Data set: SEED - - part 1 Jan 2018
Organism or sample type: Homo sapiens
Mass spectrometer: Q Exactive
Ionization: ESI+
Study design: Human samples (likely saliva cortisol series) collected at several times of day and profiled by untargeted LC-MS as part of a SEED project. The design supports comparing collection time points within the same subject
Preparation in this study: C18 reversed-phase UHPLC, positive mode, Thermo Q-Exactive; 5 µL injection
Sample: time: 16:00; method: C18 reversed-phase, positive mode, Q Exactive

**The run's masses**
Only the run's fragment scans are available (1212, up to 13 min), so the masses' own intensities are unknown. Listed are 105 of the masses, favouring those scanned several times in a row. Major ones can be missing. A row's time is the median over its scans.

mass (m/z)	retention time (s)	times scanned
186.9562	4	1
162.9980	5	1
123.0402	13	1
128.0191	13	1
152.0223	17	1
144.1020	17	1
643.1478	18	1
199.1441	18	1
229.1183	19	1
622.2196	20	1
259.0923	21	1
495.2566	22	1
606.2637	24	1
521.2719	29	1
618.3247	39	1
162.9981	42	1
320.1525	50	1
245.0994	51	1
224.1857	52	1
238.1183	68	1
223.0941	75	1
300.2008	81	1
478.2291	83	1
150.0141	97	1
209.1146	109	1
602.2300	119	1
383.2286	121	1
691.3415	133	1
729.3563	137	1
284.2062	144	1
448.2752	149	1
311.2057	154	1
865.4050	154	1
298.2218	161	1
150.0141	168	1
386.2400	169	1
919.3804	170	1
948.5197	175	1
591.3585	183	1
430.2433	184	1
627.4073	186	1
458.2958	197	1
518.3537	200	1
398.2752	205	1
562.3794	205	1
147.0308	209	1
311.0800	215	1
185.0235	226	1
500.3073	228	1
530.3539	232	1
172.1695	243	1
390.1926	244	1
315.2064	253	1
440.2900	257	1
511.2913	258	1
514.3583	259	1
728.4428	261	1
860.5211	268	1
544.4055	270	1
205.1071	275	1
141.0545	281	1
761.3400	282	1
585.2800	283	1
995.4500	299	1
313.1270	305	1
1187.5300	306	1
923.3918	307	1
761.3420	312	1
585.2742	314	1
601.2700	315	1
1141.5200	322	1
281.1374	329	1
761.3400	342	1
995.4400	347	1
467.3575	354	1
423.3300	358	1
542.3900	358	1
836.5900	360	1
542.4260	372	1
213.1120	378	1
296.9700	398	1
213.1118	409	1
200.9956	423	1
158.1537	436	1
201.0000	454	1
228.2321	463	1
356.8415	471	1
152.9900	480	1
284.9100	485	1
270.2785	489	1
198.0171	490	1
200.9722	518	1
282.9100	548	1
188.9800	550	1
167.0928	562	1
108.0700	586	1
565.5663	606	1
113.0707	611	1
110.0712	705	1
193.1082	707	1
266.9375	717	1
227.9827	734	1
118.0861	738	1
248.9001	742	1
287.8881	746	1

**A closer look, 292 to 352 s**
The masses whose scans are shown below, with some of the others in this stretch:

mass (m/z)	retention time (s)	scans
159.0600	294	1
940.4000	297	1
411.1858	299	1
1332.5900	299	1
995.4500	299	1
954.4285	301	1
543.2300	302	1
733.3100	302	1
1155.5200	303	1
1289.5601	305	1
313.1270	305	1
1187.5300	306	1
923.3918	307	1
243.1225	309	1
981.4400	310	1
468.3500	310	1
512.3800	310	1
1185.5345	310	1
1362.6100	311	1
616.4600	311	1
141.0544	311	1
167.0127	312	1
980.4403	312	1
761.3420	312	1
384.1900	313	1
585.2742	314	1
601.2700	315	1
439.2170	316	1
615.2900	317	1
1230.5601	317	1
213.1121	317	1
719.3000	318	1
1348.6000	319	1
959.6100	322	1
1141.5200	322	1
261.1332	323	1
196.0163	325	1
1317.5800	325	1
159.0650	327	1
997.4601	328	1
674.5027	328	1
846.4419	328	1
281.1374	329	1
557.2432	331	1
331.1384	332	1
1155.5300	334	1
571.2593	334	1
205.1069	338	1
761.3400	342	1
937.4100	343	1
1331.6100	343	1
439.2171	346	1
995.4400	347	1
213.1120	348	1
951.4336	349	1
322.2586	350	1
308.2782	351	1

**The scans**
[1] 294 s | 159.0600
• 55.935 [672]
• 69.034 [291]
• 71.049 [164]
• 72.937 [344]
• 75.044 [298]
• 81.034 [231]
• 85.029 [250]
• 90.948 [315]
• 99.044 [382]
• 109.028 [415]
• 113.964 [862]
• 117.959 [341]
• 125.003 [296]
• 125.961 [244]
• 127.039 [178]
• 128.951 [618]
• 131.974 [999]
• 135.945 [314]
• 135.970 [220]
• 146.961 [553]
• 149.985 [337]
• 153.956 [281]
By mass alone: 81.034 C5H5O+, 71.049 C4H7O+, 69.034 C4H5O+.

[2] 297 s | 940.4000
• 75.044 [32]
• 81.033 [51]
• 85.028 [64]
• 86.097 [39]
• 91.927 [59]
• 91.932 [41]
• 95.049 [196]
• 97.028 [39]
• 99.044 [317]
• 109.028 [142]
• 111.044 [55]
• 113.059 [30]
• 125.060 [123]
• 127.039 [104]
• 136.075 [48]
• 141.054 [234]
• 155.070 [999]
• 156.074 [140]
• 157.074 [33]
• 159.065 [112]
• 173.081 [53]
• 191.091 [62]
By mass alone: 155.070 C8H11O3+, 141.054 C7H9O3+, 127.039 C6H7O3+, 125.060 C7H9O2+, 111.044 C6H7O2+, 109.028 C6H5O2+, 99.044 C5H7O2+, 95.049 C6H7O+, 85.028 C4H5O2+, 81.033 C5H5O+.

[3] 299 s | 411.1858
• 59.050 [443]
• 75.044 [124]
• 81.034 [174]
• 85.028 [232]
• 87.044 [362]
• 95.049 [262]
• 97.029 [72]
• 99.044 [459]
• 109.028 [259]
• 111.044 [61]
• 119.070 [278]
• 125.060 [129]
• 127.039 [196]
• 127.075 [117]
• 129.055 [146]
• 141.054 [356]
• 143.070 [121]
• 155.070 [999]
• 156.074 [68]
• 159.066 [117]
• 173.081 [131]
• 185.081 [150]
Ion formula probably C17H31O11+.
Assigned peaks:
  m/z 185.081 C9H13O4+
  m/z 173.081 C8H13O4+
  m/z 159.066 C7H11O4+
  m/z 155.070 C8H11O3+
  m/z 143.070 C7H11O3+
  m/z 141.054 C7H9O3+
  m/z 129.055 C6H9O3+
  m/z 127.075 C7H11O2+
  m/z 127.039 C6H7O3+
  m/z 125.060 C7H9O2+
  m/z 119.070 C5H11O3+
  m/z 111.044 C6H7O2+
  m/z 109.028 C6H5O2+
  m/z 99.044 C5H7O2+
  m/z 97.029 C5H5O2+
  m/z 95.049 C6H7O+
  m/z 87.044 C4H7O2+
  m/z 85.028 C4H5O2+
  m/z 81.034 C5H5O+
  m/z 75.044 C3H7O2+
  m/z 59.050 C3H7O+

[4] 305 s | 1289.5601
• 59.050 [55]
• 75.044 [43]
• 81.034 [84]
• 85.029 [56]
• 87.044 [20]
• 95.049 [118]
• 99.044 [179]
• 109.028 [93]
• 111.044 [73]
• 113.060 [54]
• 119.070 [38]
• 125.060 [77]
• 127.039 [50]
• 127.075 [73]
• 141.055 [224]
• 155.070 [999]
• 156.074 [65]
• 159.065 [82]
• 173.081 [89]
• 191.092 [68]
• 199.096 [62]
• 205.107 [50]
By mass alone: 155.070 C8H11O3+, 141.055 C7H9O3+, 127.075 C7H11O2+, 127.039 C6H7O3+, 125.060 C7H9O2+, 113.060 C6H9O2+, 111.044 C6H7O2+, 109.028 C6H5O2+, 99.044 C5H7O2+, 95.049 C6H7O+, 85.029 C4H5O2+, 81.034 C5H5O+, 59.050 C3H7O+.

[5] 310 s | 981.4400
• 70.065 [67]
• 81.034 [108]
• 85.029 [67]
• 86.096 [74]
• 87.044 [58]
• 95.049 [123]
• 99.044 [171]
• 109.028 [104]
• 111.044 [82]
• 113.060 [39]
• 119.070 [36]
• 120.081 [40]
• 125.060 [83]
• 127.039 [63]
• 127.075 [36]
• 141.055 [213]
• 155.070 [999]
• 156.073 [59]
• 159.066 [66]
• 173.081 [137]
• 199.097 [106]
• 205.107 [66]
By mass alone: 155.070 C8H11O3+, 141.055 C7H9O3+, 125.060 C7H9O2+, 111.044 C6H7O2+, 109.028 C6H5O2+, 99.044 C5H7O2+, 95.049 C6H7O+, 87.044 C4H7O2+, 86.096 C5H12N+, 85.029 C4H5O2+, 81.034 C5H5O+, 70.065 C4H8N+.

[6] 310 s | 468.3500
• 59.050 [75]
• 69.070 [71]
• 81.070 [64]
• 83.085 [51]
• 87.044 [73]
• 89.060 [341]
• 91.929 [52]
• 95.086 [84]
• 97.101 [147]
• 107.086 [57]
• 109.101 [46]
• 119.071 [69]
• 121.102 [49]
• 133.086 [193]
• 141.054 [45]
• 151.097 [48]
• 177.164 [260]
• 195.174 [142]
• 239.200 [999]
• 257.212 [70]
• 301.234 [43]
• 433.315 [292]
By mass alone: 133.086 C6H13O3+, 119.071 C5H11O3+, 107.086 C8H11+, 97.101 C7H13+, 95.086 C7H11+, 89.060 C4H9O2+, 87.044 C4H7O2+, 83.085 C6H11+, 81.070 C6H9+, 69.070 C5H9+, 59.050 C3H7O+. Possible markers: 133.086 (polyethylene glycol unit), 89.060 (polyethylene glycol unit).

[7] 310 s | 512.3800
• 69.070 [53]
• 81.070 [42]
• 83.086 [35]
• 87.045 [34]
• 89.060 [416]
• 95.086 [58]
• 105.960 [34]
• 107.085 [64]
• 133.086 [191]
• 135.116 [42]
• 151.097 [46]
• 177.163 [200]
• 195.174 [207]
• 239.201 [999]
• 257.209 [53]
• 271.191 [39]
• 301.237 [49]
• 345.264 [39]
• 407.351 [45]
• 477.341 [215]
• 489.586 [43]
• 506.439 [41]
Tentative formulas, best first: C25H54NO9+, score 0.48. By mass alone: 133.086 C6H13O3+, 107.085 C8H11+, 95.086 C7H11+, 89.060 C4H9O2+, 69.070 C5H9+. Possible markers: 133.086 (polyethylene glycol unit), 89.060 (polyethylene glycol unit).

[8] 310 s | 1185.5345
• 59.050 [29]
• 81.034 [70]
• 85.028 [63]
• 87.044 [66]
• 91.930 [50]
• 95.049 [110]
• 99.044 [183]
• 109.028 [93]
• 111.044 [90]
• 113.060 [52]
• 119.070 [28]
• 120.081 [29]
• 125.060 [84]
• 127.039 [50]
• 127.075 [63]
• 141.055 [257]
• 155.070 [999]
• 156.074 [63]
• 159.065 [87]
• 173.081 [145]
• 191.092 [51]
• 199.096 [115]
By mass alone: 173.081 C8H13O4+, 159.065 C7H11O4+, 155.070 C8H11O3+, 141.055 C7H9O3+, 127.075 C7H11O2+, 125.060 C7H9O2+, 113.060 C6H9O2+, 111.044 C6H7O2+, 99.044 C5H7O2+, 95.049 C6H7O+, 87.044 C4H7O2+, 85.028 C4H5O2+, 81.034 C5H5O+.

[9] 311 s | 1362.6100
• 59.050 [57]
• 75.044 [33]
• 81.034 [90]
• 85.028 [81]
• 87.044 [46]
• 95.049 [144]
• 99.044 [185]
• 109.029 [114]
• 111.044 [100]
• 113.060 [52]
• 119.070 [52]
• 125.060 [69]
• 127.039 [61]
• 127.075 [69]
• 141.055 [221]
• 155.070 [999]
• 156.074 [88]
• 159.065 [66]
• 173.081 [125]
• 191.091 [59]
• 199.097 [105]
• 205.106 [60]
By mass alone: 173.081 C8H13O4+, 159.065 C7H11O4+, 155.070 C8H11O3+, 141.055 C7H9O3+, 127.075 C7H11O2+, 127.039 C6H7O3+, 125.060 C7H9O2+, 119.070 C5H11O3+, 113.060 C6H9O2+, 111.044 C6H7O2+, 109.029 C6H5O2+, 99.044 C5H7O2+, 95.049 C6H7O+, 85.028 C4H5O2+, 81.034 C5H5O+, 59.050 C3H7O+.

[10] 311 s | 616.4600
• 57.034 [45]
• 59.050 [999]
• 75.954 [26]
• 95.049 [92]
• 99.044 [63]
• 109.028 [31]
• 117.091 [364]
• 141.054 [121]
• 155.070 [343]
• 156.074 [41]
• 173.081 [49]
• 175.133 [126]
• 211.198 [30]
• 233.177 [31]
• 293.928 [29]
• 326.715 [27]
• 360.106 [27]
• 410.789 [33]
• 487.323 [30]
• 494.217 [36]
[M+NH4]+ of C30H62O11, probably PPG (10), CC(O)COC(C)COC(C)COC(C)COC(C)COC(C)COC(C)COC(C)COC(C)COC(C)CO. Likely class: Organooxygen compounds.
Assigned peaks:
  m/z 175.133 C9H19O3+
  m/z 173.081 C8H13O4+
  m/z 155.070 C8H11O3+
  m/z 141.054 C7H9O3+
  m/z 117.091 C6H13O2+
  m/z 99.044 C5H7O2+
  m/z 95.049 C6H7O+
  m/z 59.050 C3H7O+
  m/z 57.034 C3H5O+
Chance of each structure for C30H62O11 [M+NH4]+:
  PPG (10), CC(O)COC(C)COC(C)COC(C)COC(C)COC(C)COC(C)COC(C)COC(C)COC(C)CO: 0.77
  CC(O)COC(C)COC(C)COC(C)COC(C)COCC(C)OCC(C)OCC(C)OCC(C)OCC(C)O: 0.06
  none of these: 0.17

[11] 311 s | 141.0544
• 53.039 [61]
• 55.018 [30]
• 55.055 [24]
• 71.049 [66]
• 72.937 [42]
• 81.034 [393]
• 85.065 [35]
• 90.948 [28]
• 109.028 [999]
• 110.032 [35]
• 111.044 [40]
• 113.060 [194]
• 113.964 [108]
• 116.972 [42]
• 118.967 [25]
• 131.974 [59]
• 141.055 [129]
C7H9O3+; most likely C7H8O3 as [M+H]+. No structure assigned.
Assigned peaks:
  m/z 141.055 C7H9O3+ (precursor)
  m/z 113.060 C6H9O2+ (CO lost)
  m/z 111.044 C6H7O2+ (CH2O lost)
  m/z 109.028 C6H5O2+ (CH4O lost)
  m/z 81.034 C5H5O+ (C2H4O2 lost)
  m/z 71.049 C4H7O+ (C3H2O2 lost)
  m/z 53.039 C4H5+ (C3H4O3 lost)

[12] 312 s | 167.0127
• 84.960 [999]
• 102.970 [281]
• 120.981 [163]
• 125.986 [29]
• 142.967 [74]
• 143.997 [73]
Likely inorganic or metal-containing ion.

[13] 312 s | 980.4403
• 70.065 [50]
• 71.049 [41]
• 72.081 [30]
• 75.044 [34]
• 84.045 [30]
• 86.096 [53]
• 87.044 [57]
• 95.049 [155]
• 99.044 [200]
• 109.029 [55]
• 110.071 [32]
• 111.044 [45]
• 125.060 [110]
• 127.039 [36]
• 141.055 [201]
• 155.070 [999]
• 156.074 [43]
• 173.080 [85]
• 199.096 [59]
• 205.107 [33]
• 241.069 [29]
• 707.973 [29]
By mass alone: 155.070 C8H11O3+, 141.055 C7H9O3+, 125.060 C7H9O2+, 109.029 C6H5O2+, 99.044 C5H7O2+, 95.049 C6H7O+, 87.044 C4H7O2+, 86.096 C5H12N+, 70.065 C4H8N+.

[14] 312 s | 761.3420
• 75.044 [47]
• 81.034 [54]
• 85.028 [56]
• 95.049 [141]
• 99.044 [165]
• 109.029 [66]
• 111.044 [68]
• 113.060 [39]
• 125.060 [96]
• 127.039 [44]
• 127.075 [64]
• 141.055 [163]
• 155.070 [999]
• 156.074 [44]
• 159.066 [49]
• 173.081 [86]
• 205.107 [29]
By mass alone: 155.070 C8H11O3+, 141.055 C7H9O3+, 127.075 C7H11O2+, 125.060 C7H9O2+, 111.044 C6H7O2+, 109.029 C6H5O2+, 99.044 C5H7O2+, 95.049 C6H7O+, 85.028 C4H5O2+, 81.034 C5H5O+.

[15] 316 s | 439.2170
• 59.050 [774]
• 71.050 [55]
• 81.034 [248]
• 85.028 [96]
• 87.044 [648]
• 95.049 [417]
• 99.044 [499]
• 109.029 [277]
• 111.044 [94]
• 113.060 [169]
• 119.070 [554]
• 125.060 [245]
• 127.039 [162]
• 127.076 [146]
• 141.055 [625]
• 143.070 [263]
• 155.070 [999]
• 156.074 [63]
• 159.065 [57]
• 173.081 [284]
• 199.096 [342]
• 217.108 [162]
Ion formula probably C19H35O11+.
Assigned peaks:
  m/z 217.108 C10H17O5+
  m/z 199.096 C10H15O4+
  m/z 173.081 C8H13O4+
  m/z 159.065 C7H11O4+
  m/z 155.070 C8H11O3+
  m/z 143.070 C7H11O3+
  m/z 141.055 C7H9O3+
  m/z 127.076 C7H11O2+
  m/z 127.039 C6H7O3+
  m/z 125.060 C7H9O2+
  m/z 119.070 C5H11O3+
  m/z 113.060 C6H9O2+
  m/z 111.044 C6H7O2+
  m/z 109.029 C6H5O2+
  m/z 99.044 C5H7O2+
  m/z 95.049 C6H7O+
  m/z 87.044 C4H7O2+
  m/z 85.028 C4H5O2+
  m/z 81.034 C5H5O+
  m/z 71.050 C4H7O+
  m/z 59.050 C3H7O+

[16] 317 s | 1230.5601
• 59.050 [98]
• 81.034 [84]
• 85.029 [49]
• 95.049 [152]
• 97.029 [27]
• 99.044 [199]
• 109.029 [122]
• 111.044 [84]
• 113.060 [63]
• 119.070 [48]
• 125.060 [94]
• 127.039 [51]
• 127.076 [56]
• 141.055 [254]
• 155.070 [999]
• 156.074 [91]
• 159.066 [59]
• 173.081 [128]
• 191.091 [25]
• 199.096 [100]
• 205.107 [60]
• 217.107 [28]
By mass alone: 155.070 C8H11O3+, 141.055 C7H9O3+, 127.076 C7H11O2+, 127.039 C6H7O3+, 125.060 C7H9O2+, 113.060 C6H9O2+, 111.044 C6H7O2+, 109.029 C6H5O2+, 99.044 C5H7O2+, 95.049 C6H7O+, 81.034 C5H5O+, 59.050 C3H7O+.

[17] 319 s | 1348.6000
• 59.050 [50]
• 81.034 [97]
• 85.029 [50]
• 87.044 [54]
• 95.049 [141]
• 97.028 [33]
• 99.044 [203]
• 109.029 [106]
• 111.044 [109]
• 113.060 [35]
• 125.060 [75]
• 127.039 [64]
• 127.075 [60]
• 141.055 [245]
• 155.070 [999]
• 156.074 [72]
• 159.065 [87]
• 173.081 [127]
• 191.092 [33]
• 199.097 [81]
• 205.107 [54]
By mass alone: 159.065 C7H11O4+, 155.070 C8H11O3+, 141.055 C7H9O3+, 127.039 C6H7O3+, 125.060 C7H9O2+, 111.044 C6H7O2+, 109.029 C6H5O2+, 99.044 C5H7O2+, 95.049 C6H7O+, 87.044 C4H7O2+, 85.029 C4H5O2+, 81.034 C5H5O+, 59.050 C3H7O+.

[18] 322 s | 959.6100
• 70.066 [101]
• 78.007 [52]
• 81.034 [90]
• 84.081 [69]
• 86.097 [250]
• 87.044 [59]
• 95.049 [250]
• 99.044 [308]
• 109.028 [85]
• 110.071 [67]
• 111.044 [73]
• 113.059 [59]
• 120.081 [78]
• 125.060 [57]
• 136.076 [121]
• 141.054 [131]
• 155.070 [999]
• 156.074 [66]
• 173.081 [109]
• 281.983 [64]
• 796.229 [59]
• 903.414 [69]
By mass alone: 155.070 C8H11O3+, 141.054 C7H9O3+, 136.076 C8H10NO+, 125.060 C7H9O2+, 120.081 C8H10N+, 111.044 C6H7O2+, 110.071 C5H8N3+, 99.044 C5H7O2+, 95.049 C6H7O+, 87.044 C4H7O2+, 86.097 C5H12N+, 84.081 C5H10N+, 81.034 C5H5O+, 70.066 C4H8N+. Possible markers: 86.097 (leucine or isoleucine immonium).

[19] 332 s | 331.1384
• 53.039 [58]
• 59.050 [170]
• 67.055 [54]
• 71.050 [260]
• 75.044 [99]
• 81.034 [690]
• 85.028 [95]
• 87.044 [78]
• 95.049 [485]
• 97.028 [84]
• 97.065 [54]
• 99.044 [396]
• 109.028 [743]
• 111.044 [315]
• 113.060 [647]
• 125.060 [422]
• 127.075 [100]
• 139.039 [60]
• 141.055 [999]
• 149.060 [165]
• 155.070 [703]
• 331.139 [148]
Ion formula probably C15H23O8+.
Assigned peaks:
  m/z 331.139 C15H23O8+ (precursor)
  m/z 155.070 C8H11O3+
  m/z 149.060 C9H9O2+
  m/z 141.055 C7H9O3+
  m/z 139.039 C7H7O3+
  m/z 127.075 C7H11O2+
  m/z 125.060 C7H9O2+
  m/z 113.060 C6H9O2+
  m/z 111.044 C6H7O2+
  m/z 109.028 C6H5O2+
  m/z 99.044 C5H7O2+
  m/z 97.065 C6H9O+
  m/z 97.028 C5H5O2+
  m/z 95.049 C6H7O+
  m/z 87.044 C4H7O2+
  m/z 85.028 C4H5O2+
  m/z 81.034 C5H5O+
  m/z 75.044 C3H7O2+
  m/z 71.050 C4H7O+
  m/z 67.055 C5H7+
  m/z 59.050 C3H7O+
  m/z 53.039 C4H5+

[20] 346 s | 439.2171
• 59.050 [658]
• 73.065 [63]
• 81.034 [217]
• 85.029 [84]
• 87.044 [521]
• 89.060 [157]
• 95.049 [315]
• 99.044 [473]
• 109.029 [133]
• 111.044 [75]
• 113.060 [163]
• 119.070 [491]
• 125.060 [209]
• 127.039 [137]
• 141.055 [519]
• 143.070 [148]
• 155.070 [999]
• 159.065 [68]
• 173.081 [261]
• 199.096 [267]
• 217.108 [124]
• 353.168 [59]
Ion formula probably C19H35O11+.
Assigned peaks:
  m/z 217.108 C10H17O5+
  m/z 199.096 C10H15O4+
  m/z 173.081 C8H13O4+
  m/z 159.065 C7H11O4+
  m/z 155.070 C8H11O3+
  m/z 143.070 C7H11O3+
  m/z 141.055 C7H9O3+
  m/z 127.039 C6H7O3+
  m/z 125.060 C7H9O2+
  m/z 119.070 C5H11O3+
  m/z 113.060 C6H9O2+
  m/z 111.044 C6H7O2+
  m/z 109.029 C6H5O2+
  m/z 99.044 C5H7O2+
  m/z 95.049 C6H7O+
  m/z 89.060 C4H9O2+
  m/z 87.044 C4H7O2+
  m/z 85.029 C4H5O2+
  m/z 81.034 C5H5O+
  m/z 73.065 C4H9O+
  m/z 59.050 C3H7O+

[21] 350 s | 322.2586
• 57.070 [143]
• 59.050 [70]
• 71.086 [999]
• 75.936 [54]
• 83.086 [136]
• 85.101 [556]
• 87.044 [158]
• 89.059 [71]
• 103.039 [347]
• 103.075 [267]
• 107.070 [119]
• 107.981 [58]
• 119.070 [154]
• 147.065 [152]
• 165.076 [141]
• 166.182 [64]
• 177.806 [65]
Ion formula C16H36NO5+; adduct and structure open.
Assigned peaks:
  m/z 165.076 C6H13O5+
  m/z 147.065 C6H11O4+
  m/z 119.070 C5H11O3+
  m/z 107.070 C4H11O3+
  m/z 103.075 C5H11O2+
  m/z 103.039 C4H7O3+
  m/z 89.059 C4H9O2+
  m/z 87.044 C4H7O2+
  m/z 85.101 C6H13+
  m/z 83.086 C6H11+
  m/z 71.086 C5H11+
  m/z 59.050 C3H7O+
  m/z 57.070 C4H9+

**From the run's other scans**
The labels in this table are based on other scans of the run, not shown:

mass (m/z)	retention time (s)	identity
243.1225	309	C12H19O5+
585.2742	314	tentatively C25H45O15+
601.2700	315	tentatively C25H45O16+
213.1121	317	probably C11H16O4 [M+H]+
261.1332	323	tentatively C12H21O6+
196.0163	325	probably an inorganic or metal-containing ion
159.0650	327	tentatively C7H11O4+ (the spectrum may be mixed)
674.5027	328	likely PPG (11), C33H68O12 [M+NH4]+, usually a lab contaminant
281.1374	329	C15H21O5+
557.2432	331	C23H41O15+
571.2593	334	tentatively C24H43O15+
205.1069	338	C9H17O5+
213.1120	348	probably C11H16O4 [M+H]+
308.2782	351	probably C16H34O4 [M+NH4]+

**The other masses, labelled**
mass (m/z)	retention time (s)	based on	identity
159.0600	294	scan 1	unknown
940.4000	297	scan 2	unknown
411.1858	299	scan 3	tentatively C17H31O11+
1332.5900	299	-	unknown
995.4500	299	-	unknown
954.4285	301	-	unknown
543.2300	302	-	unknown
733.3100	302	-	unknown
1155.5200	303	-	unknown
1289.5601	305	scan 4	unknown
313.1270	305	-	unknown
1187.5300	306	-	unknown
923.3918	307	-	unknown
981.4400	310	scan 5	unknown
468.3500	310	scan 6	unknown
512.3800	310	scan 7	unknown
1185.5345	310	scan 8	unknown
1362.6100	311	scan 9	unknown
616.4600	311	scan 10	likely PPG (10), C30H62O11 [M+NH4]+, usually a lab contaminant
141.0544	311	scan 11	probably C7H8O3 [M+H]+
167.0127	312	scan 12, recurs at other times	probably an inorganic or metal-containing ion (perhaps background, or a peak's tail)
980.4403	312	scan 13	unknown
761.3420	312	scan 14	unknown
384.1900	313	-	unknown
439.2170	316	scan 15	tentatively C19H35O11+
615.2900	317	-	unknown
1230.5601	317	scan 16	unknown
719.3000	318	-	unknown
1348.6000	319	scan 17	unknown
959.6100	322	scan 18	unknown
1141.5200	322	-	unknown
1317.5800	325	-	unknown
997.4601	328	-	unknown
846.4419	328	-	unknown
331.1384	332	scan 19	tentatively C15H23O8+
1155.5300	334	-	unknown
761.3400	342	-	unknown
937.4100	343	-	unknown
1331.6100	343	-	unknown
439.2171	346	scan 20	tentatively C19H35O11+
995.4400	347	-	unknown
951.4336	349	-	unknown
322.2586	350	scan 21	C16H36NO5+, in a PEG-type series, so probably a contaminant